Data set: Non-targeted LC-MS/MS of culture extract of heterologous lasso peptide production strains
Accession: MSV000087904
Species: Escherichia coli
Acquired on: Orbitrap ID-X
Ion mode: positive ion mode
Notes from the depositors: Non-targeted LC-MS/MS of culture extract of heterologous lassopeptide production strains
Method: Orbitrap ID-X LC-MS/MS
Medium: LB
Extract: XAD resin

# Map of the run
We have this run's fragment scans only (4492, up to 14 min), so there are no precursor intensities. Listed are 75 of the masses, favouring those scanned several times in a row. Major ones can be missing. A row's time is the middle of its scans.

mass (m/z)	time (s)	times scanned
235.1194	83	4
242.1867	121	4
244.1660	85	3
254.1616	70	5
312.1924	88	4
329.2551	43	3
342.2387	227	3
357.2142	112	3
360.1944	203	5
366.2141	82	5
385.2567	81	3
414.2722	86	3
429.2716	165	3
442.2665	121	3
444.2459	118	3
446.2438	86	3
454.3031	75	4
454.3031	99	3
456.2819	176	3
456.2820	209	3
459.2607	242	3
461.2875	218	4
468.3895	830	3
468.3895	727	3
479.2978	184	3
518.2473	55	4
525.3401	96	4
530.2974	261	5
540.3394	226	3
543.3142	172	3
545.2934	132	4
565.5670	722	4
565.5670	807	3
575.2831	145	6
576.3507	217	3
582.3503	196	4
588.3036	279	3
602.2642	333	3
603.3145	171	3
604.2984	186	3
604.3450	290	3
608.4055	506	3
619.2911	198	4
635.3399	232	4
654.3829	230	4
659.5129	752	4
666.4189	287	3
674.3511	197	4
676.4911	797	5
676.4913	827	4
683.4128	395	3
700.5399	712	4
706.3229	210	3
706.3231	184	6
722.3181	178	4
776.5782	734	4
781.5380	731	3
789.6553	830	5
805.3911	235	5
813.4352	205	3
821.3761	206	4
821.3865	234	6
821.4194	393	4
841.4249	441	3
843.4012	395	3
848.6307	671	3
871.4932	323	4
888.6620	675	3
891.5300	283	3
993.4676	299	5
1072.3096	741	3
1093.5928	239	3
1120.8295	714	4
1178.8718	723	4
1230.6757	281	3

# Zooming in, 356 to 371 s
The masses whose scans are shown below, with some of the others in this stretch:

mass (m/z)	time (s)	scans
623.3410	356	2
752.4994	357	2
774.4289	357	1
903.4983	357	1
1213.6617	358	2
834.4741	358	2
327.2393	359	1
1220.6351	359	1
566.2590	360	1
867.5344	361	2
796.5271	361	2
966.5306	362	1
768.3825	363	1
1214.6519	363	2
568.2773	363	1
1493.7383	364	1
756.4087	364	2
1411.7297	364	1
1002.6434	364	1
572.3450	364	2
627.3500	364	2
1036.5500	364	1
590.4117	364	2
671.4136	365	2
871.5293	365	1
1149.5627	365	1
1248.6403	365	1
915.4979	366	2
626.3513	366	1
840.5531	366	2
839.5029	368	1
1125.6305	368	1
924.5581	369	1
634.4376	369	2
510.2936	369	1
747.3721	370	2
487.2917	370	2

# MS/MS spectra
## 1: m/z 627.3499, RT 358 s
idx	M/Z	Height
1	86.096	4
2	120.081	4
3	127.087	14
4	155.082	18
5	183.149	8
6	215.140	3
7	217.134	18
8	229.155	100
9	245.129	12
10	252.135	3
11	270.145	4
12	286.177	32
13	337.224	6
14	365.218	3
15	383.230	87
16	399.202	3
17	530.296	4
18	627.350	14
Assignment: Likely Isoleucine, L-prolyl-phenylalanyl-prolylglycyl-prolyl-, CCC(C)C(NC(=O)C1CCCN1C(=O)CNC(=O)C1CCCN1C(=O)C(Cc1ccccc1)NC(=O)C1CCCN1)C(=O)O or a close isomer (C32H46N6O7, [M+H]+). Class: Polypeptides.
Fragment ions:
- m/z 627.350 C32H47N6O7+ (precursor)
- m/z 383.230 C18H31N4O5+
- m/z 337.224 C17H29N4O3+
- m/z 286.177 C13H24N3O4+
- m/z 270.145 C12H20N3O4+
- m/z 245.129 C14H17N2O2+
- m/z 229.155 C11H21N2O3+
- m/z 217.134 C13H17N2O+
- m/z 183.149 C10H19N2O+
- m/z 155.082 C7H11N2O2+
- m/z 127.087 C6H11N2O+
- m/z 86.096 C5H12N+

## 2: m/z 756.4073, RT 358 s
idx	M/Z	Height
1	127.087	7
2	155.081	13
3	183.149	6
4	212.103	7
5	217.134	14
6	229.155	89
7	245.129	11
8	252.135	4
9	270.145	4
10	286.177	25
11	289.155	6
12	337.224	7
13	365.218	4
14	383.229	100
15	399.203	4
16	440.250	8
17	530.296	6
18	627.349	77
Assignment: Low-mass fragments fit 155.081 C7H11N2O2+, 127.087 C6H11N2O+. Formula candidates: C40H58N3O11+, score 0.11. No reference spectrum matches.

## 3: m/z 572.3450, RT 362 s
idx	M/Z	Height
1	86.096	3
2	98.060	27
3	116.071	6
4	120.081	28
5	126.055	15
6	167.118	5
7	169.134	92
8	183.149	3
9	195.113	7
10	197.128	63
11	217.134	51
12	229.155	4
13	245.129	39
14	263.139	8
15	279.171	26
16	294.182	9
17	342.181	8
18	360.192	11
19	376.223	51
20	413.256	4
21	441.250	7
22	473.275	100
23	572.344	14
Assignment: [M+H]+ of C30H45N5O6; a weak lead is CC(C)CC(NC(=O)C(Cc1ccccc1)NC(=O)C1CCCN1C(=O)C1CCCN1C(=O)C(N)C(C)C)C(=O)O or something close to it.
Fragment ions:
- m/z 572.344 C30H46N5O6+ (precursor)
- m/z 473.275 C25H37N4O5+ loss of C5H9NO
- m/z 441.250 C24H33N4O4+
- m/z 413.256 C23H33N4O3+
- m/z 376.223 C20H30N3O4+
- m/z 360.192 C19H26N3O4+
- m/z 342.181 C19H24N3O3+
- m/z 294.182 C15H24N3O3+
- m/z 279.171 C15H23N2O3+
- m/z 263.139 C14H19N2O3+
- m/z 245.129 C14H17N2O2+
- m/z 229.155 C11H21N2O3+
- m/z 217.134 C13H17N2O+
- m/z 197.128 C10H17N2O2+
- m/z 195.113 C10H15N2O2+
- m/z 169.134 C9H17N2O+
- m/z 167.118 C9H15N2O+
- m/z 126.055 C6H8NO2+
- m/z 120.081 C8H10N+
- m/z 116.071 C5H10NO2+
- m/z 98.060 C5H8NO+

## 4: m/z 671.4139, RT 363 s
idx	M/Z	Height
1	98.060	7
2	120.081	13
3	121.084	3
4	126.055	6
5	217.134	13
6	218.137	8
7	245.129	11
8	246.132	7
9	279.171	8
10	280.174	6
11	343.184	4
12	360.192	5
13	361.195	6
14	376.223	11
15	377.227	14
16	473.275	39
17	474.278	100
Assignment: C35H55N6O7+; most likely C35H54N6O7 as [M+H]+. No structure assigned.
Fragment ions:
- m/z 473.275 C25H37N4O5+
- m/z 376.223 C20H30N3O4+
- m/z 361.195 C28H25+
- m/z 360.192 C19H26N3O4+
- m/z 279.171 C15H23N2O3+
- m/z 245.129 C14H17N2O2+
- m/z 217.134 C13H17N2O+
- m/z 126.055 C6H8NO2+
- m/z 120.081 C8H10N+
- m/z 98.060 C5H8NO+
Ranked candidates for C35H54N6O7 [M+H]+:
- CC(C)CC(NC(=O)C(Cc1ccccc1)NC(=O)C1CCCN1C(=O)C1CCCN1C(=O)C(NC(=O)C(N)C(C)C)C(C)C)C(=O)O (0.57)
- CCC(C)C(NC(=O)C(Cc1ccccc1)NC(=O)C1CCCN1C(=O)C1CCCN1C(=O)C(NC(=O)C(N)C(C)C)C(C)C)C(=O)O (in silico) (0.05)
- not listed (0.38)

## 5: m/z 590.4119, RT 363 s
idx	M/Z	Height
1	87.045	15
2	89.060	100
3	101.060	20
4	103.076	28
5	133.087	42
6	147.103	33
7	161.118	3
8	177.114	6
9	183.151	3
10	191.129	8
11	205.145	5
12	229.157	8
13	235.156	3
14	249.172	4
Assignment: C27H60NO12+; most likely C27H56O12 as [M+NH4]+. No structure assigned. Class: Organooxygen compounds.
Fragment ions:
- m/z 133.087 C6H13O3+
- m/z 103.076 C5H11O2+
- m/z 101.060 C5H9O2+
- m/z 89.060 C4H9O2+
- m/z 87.045 C4H7O2+

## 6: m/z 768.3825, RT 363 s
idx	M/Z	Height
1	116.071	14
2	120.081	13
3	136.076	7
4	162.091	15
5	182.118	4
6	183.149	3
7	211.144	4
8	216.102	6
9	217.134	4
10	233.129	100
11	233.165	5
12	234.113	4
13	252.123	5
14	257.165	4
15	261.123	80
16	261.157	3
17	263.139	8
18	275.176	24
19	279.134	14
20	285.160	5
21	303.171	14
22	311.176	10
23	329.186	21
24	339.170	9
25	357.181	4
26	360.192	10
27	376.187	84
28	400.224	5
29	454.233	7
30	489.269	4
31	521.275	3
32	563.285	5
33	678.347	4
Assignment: Low-mass fragments fit 136.076 C8H10NO+, 120.081 C8H10N+, 116.071 C5H10NO2+. No confident formula. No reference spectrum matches.

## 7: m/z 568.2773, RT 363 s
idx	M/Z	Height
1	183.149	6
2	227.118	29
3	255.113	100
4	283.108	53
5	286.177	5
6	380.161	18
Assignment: No confident formula. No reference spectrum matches.

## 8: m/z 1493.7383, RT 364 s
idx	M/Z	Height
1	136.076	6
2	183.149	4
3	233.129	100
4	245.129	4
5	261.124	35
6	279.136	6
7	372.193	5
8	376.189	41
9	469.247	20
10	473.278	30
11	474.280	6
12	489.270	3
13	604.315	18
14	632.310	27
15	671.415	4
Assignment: C78H101N12O18+; most likely C39H50N6O9 as [2M+H]+. No structure assigned. Class: Polypeptides. Another ion of the same compound would help confirm this.
Fragment ions:
- m/z 279.136 C15H15N6+
- m/z 261.124 C14H17N2O3+
- m/z 233.129 C13H17N2O2+
- m/z 136.076 C8H10NO+

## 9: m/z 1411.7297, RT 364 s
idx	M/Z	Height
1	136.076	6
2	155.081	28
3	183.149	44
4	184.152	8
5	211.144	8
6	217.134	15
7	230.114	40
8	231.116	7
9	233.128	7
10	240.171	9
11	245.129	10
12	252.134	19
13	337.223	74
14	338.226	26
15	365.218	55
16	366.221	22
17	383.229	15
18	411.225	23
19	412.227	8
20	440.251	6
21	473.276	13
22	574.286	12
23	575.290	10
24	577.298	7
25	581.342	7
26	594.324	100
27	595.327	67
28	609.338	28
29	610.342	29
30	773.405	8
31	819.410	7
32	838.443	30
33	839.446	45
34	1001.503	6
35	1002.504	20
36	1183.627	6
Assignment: Low-mass fragments fit 155.081 C7H11N2O2+, 136.076 C8H10NO+. No confident formula. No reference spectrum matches.

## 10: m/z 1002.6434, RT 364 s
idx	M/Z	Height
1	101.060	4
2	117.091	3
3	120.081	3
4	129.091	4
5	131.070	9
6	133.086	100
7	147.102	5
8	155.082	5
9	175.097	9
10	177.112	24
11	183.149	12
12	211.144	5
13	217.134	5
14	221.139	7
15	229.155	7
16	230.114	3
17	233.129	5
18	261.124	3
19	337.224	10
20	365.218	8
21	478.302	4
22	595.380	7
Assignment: Low-mass fragments fit 155.082 C7H11N2O2+, 133.086 C6H13O3+, 131.070 C6H11O3+. No confident formula. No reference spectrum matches.

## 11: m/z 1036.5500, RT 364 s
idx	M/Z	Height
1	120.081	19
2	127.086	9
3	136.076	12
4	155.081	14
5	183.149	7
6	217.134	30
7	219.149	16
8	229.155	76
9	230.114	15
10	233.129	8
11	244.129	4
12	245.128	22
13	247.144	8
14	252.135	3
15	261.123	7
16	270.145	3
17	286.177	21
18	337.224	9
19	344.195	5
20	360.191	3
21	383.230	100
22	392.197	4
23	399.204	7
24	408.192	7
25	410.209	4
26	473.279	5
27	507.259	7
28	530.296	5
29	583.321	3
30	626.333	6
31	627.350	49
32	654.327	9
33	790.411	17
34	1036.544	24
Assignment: Low-mass fragments fit 155.081 C7H11N2O2+, 136.076 C8H10NO+, 127.086 C6H11N2O+, 120.081 C8H10N+. No confident formula. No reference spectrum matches.

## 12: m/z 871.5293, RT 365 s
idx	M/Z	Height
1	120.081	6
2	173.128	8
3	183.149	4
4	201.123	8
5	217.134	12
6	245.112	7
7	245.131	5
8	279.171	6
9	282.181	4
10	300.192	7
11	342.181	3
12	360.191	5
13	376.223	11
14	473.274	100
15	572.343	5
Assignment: Low-mass fragments fit 173.128 C8H17N2O2+, 120.081 C8H10N+. No confident formula. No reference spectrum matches.

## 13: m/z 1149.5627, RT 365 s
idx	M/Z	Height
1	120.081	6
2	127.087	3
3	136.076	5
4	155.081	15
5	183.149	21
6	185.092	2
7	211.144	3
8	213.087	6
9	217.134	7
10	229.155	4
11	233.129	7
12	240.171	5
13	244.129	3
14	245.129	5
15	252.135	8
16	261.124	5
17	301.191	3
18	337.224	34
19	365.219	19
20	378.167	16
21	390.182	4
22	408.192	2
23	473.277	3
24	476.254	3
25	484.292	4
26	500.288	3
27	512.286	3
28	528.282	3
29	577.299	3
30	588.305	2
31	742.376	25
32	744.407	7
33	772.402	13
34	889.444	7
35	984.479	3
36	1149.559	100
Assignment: Low-mass fragments fit 155.081 C7H11N2O2+, 136.076 C8H10NO+, 127.087 C6H11N2O+, 120.081 C8H10N+. No confident formula. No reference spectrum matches.

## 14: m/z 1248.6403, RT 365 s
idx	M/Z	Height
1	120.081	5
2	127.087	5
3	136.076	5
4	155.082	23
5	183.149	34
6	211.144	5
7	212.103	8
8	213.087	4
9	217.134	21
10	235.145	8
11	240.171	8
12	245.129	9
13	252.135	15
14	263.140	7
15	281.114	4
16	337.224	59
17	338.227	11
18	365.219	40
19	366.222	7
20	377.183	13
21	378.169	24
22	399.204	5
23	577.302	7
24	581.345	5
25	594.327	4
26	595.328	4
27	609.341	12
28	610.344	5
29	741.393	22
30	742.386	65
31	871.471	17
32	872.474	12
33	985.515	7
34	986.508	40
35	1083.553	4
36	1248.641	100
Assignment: Low-mass fragments fit 155.082 C7H11N2O2+, 136.076 C8H10NO+, 127.087 C6H11N2O+, 120.081 C8H10N+. No confident formula. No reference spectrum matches.

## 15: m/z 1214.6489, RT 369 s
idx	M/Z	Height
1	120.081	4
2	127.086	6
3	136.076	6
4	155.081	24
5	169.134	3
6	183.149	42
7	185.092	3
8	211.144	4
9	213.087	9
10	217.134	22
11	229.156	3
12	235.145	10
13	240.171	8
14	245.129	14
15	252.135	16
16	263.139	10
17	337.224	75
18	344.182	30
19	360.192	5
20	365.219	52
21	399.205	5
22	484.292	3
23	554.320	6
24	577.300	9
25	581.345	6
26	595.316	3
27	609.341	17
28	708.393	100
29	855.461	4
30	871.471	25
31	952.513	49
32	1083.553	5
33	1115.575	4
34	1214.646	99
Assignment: Low-mass fragments fit 155.081 C7H11N2O2+, 136.076 C8H10NO+, 127.086 C6H11N2O+. No confident formula. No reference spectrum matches.

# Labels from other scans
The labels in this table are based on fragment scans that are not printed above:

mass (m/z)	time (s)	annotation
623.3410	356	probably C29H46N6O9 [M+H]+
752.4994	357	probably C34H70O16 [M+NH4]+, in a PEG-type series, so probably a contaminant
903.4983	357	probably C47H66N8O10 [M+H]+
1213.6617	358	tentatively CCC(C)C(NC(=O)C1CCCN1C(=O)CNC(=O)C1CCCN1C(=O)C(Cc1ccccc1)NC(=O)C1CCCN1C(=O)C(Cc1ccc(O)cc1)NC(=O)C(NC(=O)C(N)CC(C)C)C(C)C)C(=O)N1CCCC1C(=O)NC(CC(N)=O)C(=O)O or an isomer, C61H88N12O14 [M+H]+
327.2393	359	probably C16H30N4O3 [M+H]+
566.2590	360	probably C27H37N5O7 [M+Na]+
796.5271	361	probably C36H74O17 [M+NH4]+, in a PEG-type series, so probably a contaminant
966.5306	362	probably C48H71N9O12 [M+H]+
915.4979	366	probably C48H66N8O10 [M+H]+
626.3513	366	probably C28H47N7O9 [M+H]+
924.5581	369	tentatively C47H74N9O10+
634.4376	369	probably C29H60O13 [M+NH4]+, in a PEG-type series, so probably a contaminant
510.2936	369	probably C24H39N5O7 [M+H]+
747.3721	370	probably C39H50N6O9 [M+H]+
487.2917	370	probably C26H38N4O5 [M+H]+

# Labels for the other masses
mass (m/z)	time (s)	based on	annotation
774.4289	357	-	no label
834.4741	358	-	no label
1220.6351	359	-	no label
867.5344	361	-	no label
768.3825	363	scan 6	no label
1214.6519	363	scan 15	no label
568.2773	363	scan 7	no label
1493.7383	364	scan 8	probably C39H50N6O9 [2M+H]+
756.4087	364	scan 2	no label
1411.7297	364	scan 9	no label
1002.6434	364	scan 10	no label
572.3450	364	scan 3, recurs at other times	tentatively CC(C)CC(NC(=O)C(Cc1ccccc1)NC(=O)C1CCCN1C(=O)C1CCCN1C(=O)C(N)C(C)C)C(=O)O or an isomer, C30H45N5O6 [M+H]+ (perhaps background, or a peak's tail)
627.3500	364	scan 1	likely Isoleucine, L-prolyl-phenylalanyl-prolylglycyl-prolyl- or an isomer, C32H46N6O7 [M+H]+
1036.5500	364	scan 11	no label
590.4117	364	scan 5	probably C27H56O12 [M+NH4]+, in a PEG-type series, so probably a contaminant
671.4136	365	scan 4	probably C35H54N6O7 [M+H]+
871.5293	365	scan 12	no label
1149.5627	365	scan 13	no label
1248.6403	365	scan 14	no label
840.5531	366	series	likely a PEG-type polymer or detergent, in a series 44.026 Da apart in neutral mass
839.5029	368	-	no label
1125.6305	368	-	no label